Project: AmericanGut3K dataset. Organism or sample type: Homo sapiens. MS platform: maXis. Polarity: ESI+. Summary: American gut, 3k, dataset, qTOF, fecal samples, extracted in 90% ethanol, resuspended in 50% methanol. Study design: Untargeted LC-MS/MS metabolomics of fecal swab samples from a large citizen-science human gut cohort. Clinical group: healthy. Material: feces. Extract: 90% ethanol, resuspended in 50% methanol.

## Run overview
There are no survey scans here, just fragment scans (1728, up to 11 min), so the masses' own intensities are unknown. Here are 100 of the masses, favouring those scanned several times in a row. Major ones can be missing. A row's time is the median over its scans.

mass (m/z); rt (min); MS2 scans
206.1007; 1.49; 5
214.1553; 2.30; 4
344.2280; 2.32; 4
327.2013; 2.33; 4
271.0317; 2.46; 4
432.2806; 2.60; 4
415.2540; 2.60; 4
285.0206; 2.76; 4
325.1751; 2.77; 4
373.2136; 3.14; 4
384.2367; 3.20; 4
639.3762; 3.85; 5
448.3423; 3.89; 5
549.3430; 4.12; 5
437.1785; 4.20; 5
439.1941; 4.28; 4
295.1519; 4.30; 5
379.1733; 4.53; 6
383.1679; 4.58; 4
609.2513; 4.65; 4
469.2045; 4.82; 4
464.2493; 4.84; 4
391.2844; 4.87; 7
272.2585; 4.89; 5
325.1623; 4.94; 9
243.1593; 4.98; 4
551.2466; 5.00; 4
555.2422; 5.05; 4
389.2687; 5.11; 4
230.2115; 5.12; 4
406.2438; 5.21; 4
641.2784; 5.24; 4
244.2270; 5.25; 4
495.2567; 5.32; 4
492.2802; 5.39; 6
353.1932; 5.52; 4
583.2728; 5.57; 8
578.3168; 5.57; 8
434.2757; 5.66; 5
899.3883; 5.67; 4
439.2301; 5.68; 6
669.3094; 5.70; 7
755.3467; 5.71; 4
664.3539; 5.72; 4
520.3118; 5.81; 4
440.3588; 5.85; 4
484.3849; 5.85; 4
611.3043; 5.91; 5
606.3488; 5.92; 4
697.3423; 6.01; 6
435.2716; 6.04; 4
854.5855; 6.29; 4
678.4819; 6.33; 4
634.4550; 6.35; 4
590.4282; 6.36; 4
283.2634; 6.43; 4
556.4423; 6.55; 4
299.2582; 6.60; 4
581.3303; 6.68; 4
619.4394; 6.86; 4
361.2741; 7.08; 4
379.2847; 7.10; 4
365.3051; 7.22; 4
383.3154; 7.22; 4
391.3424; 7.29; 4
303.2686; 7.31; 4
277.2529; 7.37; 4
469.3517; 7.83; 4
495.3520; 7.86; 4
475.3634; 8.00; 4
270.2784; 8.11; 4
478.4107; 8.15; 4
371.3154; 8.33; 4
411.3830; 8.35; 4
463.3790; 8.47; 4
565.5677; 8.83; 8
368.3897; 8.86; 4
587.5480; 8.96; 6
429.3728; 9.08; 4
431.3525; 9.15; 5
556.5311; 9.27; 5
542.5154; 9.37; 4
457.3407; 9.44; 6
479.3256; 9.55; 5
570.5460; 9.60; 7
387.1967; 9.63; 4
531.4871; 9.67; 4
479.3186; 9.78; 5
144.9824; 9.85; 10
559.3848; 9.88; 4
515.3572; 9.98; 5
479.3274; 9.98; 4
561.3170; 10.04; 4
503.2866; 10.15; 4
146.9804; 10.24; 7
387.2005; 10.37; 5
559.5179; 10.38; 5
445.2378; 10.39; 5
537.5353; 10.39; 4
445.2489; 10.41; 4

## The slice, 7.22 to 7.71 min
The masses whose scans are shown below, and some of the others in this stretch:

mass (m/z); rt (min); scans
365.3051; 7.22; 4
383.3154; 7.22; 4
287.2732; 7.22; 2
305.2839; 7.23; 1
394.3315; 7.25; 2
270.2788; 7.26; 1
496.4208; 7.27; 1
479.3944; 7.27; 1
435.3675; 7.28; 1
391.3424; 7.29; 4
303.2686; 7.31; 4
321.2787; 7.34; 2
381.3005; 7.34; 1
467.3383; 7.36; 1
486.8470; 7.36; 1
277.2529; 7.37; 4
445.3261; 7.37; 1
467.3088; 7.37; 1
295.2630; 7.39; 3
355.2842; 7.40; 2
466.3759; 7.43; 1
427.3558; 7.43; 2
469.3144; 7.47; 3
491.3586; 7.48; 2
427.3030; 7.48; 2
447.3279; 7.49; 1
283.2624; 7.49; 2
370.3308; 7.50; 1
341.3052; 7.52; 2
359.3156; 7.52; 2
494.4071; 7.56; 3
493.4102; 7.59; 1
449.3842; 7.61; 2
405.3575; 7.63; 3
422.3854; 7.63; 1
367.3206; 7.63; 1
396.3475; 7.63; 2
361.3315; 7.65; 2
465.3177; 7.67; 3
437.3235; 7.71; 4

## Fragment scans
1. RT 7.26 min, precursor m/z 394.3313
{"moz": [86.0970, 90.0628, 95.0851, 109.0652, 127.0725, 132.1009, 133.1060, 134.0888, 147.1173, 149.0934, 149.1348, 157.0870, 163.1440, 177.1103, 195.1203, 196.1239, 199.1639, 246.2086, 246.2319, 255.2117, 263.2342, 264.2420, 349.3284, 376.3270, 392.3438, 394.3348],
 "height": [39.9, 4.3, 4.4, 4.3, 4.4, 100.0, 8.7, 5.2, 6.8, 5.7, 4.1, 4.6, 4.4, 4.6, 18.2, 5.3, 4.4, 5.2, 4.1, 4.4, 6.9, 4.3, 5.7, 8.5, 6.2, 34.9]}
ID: C24H44NO3+; most likely C24H43NO3 as [M+H]+. No structure assigned. Confidence 0.85. Likely class: Carboxylic acids and derivatives. A better scan would help confirm this.
Peak formulas, by exact mass: 86.0970: C5H12N+; 95.0851: C7H11+; 109.0652: C7H9O+; 132.1009: C6H14NO2+; 147.1173: C11H15+; 394.3348: precursor

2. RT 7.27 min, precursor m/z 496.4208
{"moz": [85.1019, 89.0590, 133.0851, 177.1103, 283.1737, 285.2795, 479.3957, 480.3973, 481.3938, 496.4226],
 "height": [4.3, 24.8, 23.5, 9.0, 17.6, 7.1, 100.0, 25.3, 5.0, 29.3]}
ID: [M+NH4]+ of C26H54O7; a weak lead is 3,6,9,12,15,18-Hexaoxadotriacontan-1-ol, CCCCCCCCCCCCCCOCCOCCOCCOCCOCCOCCO or something close to it. Confidence 0.67. Likely class: Organooxygen compounds.
Peak formulas, by exact mass: 85.1019: C6H13+; 283.1737: C12H27O7+; 479.3957: C26H55O7+ (NH3 lost); 496.4226: precursor

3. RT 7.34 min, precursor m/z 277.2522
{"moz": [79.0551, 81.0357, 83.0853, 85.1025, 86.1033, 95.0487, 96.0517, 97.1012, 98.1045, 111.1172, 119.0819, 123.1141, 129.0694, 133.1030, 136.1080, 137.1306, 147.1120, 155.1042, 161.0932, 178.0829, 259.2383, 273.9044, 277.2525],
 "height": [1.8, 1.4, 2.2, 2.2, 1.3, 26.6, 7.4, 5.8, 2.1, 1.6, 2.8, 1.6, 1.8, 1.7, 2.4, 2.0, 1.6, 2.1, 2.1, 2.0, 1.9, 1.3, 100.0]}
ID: C19H33O+; most likely C19H32O as [M+H]+. No structure assigned. Confidence 0.71.
Ranked candidates for C19H32O [M+H]+: 10-methyldodecoxybenzene, CCC(C)CCCCCCCCCOc1ccccc1: 0.14; 2-[(E)-pentadec-1-enyl]furan, CCCCCCCCCCCCCC=Cc1ccco1: 0.05; 4-methyldodecoxybenzene, CCCCCCCCC(C)CCCOc1ccccc1: 0.03; other: 0.78
Peak formulas, by exact mass: 79.0551: C6H7+; 83.0853: C6H11+; 95.0487: C6H7O+; 97.1012: C7H13+; 111.1172: C8H15+; 277.2525: precursor

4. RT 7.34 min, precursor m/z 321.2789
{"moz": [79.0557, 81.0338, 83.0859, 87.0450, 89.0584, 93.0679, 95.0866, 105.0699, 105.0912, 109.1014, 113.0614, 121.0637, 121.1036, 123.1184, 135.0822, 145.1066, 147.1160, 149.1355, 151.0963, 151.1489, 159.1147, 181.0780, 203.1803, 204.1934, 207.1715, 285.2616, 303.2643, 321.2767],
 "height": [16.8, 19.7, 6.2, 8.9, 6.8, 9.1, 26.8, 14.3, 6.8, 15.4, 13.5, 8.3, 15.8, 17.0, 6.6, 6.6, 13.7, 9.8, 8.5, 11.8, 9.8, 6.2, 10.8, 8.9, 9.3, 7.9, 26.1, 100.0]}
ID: Composition C21H37O2+; not identified further.

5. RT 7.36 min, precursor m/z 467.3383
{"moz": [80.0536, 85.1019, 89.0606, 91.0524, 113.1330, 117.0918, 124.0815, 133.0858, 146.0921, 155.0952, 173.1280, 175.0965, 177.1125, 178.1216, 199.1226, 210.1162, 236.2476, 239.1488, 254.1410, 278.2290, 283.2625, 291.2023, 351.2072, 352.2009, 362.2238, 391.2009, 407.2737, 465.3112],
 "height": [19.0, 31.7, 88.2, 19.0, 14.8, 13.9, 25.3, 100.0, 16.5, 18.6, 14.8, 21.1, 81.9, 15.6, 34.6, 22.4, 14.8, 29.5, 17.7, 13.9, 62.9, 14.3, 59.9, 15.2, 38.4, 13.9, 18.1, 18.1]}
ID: Best ion formula, uncertain: C27H47O6+. A better scan would help confirm this.

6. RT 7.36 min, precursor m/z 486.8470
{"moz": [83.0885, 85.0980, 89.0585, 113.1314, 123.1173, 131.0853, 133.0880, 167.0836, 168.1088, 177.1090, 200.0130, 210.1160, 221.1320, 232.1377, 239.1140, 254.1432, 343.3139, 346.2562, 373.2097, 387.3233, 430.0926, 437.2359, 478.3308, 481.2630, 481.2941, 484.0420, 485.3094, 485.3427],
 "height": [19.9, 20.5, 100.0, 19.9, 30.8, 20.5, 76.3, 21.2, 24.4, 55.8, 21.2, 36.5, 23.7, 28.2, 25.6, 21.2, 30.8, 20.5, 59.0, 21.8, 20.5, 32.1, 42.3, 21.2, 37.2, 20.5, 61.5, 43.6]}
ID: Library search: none. No formula scored well. Fragments with one fitting formula: 131.0853 C10H11+, 123.1173 C9H15+, 113.1314 C8H17+, 89.0585 C4H9O2+. Possible markers: 89.0585 (polyethylene glycol unit).

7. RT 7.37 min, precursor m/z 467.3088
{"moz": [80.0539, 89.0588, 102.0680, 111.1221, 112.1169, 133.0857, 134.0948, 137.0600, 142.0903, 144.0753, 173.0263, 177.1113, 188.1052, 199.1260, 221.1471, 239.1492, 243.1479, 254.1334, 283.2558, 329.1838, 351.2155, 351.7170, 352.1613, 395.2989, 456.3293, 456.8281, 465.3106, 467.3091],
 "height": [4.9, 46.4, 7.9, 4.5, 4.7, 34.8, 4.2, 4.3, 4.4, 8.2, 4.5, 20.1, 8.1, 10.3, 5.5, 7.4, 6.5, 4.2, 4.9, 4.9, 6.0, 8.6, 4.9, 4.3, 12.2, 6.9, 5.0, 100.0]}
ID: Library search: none. No formula scored well. Fragments with one fitting formula: 89.0588 C4H9O2+. Possible markers: 89.0588 (polyethylene glycol unit).

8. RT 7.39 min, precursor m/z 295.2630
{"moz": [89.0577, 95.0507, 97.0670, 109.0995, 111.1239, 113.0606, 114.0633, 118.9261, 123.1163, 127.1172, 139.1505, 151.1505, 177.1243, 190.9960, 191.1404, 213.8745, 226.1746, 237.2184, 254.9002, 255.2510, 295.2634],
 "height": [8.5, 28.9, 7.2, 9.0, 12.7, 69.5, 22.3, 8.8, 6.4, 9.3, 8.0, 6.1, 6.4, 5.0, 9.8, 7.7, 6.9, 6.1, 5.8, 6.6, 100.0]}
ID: C19H35O2+; most likely C19H34O2 as [M+H]+. No structure assigned.

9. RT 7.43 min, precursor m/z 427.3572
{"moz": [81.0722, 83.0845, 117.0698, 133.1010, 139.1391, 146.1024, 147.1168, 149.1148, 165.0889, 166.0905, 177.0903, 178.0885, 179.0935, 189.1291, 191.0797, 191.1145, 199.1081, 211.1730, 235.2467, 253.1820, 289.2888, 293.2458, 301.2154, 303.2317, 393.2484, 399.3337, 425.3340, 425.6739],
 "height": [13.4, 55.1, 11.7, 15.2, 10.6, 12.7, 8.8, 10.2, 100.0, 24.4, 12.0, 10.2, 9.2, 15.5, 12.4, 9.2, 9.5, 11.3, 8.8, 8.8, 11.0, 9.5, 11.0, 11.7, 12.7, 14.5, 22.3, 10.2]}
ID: C29H47O2+; most likely C29H46O2 as [M+H]+. No structure assigned.

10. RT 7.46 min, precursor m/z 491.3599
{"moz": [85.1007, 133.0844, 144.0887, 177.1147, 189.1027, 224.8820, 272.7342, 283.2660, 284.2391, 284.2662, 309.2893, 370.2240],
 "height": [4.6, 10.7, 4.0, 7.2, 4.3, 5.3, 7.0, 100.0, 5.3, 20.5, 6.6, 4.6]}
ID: Composition C26H51O8+; not identified further. A better scan would help confirm this. Much of the strong signal is not assigned to this ion.

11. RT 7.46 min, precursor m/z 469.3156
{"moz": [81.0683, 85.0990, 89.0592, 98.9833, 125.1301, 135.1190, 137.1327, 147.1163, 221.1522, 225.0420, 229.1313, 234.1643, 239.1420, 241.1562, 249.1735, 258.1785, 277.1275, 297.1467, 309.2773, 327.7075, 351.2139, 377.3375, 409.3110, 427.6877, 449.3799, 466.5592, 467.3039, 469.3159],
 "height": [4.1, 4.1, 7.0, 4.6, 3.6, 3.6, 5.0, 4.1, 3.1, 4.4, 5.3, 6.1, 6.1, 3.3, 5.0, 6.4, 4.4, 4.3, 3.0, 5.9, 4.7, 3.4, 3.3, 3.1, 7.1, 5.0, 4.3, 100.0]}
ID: Best ion formula, uncertain: C26H45O7+. A better scan would help confirm this.

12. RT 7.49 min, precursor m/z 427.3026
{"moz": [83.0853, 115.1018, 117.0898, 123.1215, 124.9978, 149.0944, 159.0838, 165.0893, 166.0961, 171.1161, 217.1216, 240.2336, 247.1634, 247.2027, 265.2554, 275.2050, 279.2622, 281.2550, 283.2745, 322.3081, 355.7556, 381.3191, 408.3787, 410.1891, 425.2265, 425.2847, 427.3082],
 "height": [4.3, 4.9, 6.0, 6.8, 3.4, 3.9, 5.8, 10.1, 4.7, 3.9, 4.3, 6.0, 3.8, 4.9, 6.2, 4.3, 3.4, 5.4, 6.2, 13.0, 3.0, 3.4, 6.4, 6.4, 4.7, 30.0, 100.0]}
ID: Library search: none. No formula scored well. Fragments with one fitting formula: 171.1161 C13H15+, 83.0853 C6H11+.

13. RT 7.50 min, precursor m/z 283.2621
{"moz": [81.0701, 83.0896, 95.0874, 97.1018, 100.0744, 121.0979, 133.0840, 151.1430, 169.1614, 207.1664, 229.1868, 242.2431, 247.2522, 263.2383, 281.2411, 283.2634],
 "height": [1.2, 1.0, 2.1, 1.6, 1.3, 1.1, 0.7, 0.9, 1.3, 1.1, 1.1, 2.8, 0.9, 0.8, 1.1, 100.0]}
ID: C18H35O2+; most likely C18H34O2 as [M+H]+. No structure assigned.

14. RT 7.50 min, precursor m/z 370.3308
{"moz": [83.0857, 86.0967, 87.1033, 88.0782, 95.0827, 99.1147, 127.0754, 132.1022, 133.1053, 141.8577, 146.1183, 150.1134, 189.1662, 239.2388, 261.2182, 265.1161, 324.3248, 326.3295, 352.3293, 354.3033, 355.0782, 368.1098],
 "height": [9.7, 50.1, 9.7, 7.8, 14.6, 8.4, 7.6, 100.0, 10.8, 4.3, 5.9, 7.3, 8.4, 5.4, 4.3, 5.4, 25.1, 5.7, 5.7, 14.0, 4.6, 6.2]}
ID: Composition C22H44NO3+; not identified further. A better scan would help confirm this. Confidence 0.98.
Peak formulas, by exact mass: 83.0857: C6H11+; 86.0967: C5H12N+; 127.0754: C7H11O2+; 132.1022: C6H14NO2+; 324.3248: C21H42NO+ (CH2O2 lost)

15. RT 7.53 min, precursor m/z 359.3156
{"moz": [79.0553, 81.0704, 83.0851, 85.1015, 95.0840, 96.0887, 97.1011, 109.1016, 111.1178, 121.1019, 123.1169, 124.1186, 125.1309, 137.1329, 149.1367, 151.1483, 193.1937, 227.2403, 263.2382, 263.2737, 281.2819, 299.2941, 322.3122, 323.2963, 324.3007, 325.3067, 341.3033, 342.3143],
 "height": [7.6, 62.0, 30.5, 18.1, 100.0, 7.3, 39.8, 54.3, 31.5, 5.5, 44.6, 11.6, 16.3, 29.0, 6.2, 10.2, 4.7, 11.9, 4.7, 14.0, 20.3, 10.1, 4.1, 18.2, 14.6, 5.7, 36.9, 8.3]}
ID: C21H43O4+; most likely C21H42O4 as [M+H]+. No structure assigned. Confidence 0.98.
Ranked candidates for C21H42O4 [M+H]+: CCCCCCCCCCCCCCCC(O)CC(O)COC(C)=O (in silico): 0.15; other: 0.85
Peak formulas, by exact mass: 81.0704: C6H9+; 83.0851: C6H11+; 85.1015: C6H13+; 97.1011: C7H13+; 109.1016: C8H13+; 121.1019: C9H13+; 123.1169: C9H15+; 137.1329: C10H17+; 151.1483: C11H19+; 193.1937: C14H25+; 263.2737: C19H35+; 281.2819: C19H37O+ (C2H6O3 lost); 299.2941: C19H39O2+ (C2H4O2 lost); 341.3033: C21H41O3+ (H2O lost)

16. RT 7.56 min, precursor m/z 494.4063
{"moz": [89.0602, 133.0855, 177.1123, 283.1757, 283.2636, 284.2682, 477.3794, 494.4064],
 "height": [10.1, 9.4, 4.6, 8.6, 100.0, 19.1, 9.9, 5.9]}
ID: Composition C26H56NO7+; not identified further. Much of the strong signal is not assigned to this ion.

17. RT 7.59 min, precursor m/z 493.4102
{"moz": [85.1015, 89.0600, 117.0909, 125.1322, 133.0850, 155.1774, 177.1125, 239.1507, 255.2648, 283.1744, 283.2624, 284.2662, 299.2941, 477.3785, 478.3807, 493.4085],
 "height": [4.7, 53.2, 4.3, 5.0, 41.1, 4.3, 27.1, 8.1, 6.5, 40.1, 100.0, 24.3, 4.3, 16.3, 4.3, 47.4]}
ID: C27H57O7+; most likely C27H56O7 as [M+H]+. No structure assigned. Confidence 0.93. Likely class: Organooxygen compounds.
Ranked candidates for C27H56O7 [M+H]+: CCCCCCCCCCCCCCCOCCOCCOCCOCCOCCOCCO: 0.45; other: 0.55
Peak formulas, by exact mass: 85.1015: C6H13+; 117.0909: C6H13O2+; 125.1322: C9H17+; 283.1744: C12H27O7+; 299.2941: C19H39O2+; 477.3785: C26H53O7+ (CH4 lost); 493.4085: precursor

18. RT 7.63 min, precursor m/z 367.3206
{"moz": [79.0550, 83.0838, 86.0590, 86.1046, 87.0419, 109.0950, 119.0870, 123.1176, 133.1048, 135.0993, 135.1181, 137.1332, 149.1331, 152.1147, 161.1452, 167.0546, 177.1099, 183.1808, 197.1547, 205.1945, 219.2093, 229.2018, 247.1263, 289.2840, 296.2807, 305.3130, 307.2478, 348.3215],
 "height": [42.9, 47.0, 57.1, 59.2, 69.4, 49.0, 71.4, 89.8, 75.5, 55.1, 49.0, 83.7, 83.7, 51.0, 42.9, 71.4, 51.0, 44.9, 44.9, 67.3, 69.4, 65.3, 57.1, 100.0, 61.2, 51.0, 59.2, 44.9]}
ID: Best ion formula, uncertain: C23H43O3+.

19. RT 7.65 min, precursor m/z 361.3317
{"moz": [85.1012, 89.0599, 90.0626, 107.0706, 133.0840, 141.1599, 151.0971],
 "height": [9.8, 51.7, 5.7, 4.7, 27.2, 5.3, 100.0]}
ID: [M+H]+ of C21H44O4; a weak lead is 2-[2-(2-pentadecoxyethoxy)ethoxy]ethanol, CCCCCCCCCCCCCCCOCCOCCOCCO or something close to it. Confidence 0.66. Likely class: Organooxygen compounds.
Peak formulas, by exact mass: 85.1012: C6H13+; 107.0706: C4H11O3+; 151.0971: C6H15O4+

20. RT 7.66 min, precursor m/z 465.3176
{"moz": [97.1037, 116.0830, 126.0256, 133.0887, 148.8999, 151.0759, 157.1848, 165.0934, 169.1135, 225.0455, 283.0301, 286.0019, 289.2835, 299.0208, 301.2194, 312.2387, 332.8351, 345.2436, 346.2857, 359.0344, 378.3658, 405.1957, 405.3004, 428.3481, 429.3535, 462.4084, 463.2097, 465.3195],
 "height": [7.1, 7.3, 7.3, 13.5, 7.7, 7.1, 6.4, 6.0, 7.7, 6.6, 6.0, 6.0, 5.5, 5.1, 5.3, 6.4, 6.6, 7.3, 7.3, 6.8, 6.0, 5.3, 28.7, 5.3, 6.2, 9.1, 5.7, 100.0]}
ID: Best ion formula, uncertain: C25H46NaO6+. A better scan would help confirm this.

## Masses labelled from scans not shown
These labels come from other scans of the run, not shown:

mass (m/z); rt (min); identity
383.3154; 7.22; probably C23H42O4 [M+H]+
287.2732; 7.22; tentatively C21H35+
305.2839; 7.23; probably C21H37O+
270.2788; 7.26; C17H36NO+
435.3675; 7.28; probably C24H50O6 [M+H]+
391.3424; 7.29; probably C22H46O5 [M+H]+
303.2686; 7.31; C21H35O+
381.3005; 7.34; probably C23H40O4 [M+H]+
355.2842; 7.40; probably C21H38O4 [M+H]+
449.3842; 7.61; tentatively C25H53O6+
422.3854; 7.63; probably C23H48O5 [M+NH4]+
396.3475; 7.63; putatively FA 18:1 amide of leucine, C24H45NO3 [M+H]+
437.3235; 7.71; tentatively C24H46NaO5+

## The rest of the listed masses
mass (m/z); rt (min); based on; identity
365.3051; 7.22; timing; probably [M+H-H2O]+ of the molecule that gives 383.3154 (C23H42O4)
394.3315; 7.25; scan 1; probably C24H43NO3 [M+H]+
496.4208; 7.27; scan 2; tentatively 3,6,9,12,15,18-Hexaoxadotriacontan-1-ol or an isomer, C26H54O7 [M+NH4]+, usually a lab contaminant
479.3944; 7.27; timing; probably [M+H]+ of the molecule that gives 496.4208 (tentatively 3,6,9,12,15,18-Hexaoxadotriacontan-1-ol or an isomer), usually a lab contaminant
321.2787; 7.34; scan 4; probably C21H37O2+
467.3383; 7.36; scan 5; tentatively C27H47O6+
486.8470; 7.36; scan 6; unknown
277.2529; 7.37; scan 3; probably C19H32O [M+H]+
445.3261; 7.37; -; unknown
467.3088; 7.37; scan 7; unknown
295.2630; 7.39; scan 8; probably C19H34O2 [M+H]+
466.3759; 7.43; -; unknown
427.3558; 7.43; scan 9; probably C29H46O2 [M+H]+
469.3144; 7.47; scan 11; tentatively C26H45O7+
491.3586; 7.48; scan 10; probably C26H51O8+ (the spectrum may be mixed)
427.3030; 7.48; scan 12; unknown
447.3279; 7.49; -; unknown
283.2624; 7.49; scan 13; probably C18H34O2 [M+H]+
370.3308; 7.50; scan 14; probably C22H44NO3+
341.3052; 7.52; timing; probably [M+H-H2O]+ of the molecule that gives 359.3156 (C21H42O4)
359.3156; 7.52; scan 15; probably C21H42O4 [M+H]+
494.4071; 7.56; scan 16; probably C26H56NO7+ (the spectrum may be mixed)
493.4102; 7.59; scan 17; probably C27H56O7 [M+H]+
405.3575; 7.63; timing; probably [M+H]+ of the molecule that gives 422.3854 (C23H48O5)
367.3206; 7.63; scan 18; tentatively C23H43O3+
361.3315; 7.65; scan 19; tentatively 2-[2-(2-pentadecoxyethoxy)ethoxy]ethanol or an isomer, C21H44O4 [M+H]+, usually a lab contaminant
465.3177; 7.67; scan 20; tentatively C25H46NaO6+

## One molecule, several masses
- At 7.22 min, 2 masses probably come from one molecule, C23H42O4: 383.3154 [M+H]+ and 365.3051 [M+H-H2O]+.
- At 7.27 min, 2 masses probably come from one molecule, tentatively 3,6,9,12,15,18-Hexaoxadotriacontan-1-ol or an isomer (C26H54O7), usually a lab contaminant: 496.4208 [M+NH4]+ and 479.3944 [M+H]+.
- At 7.52 min, 2 masses probably come from one molecule, C21H42O4: 359.3156 [M+H]+ and 341.3052 [M+H-H2O]+.
- At 7.63 min, 2 masses probably come from one molecule, C23H48O5: 422.3854 [M+NH4]+ and 405.3575 [M+H]+.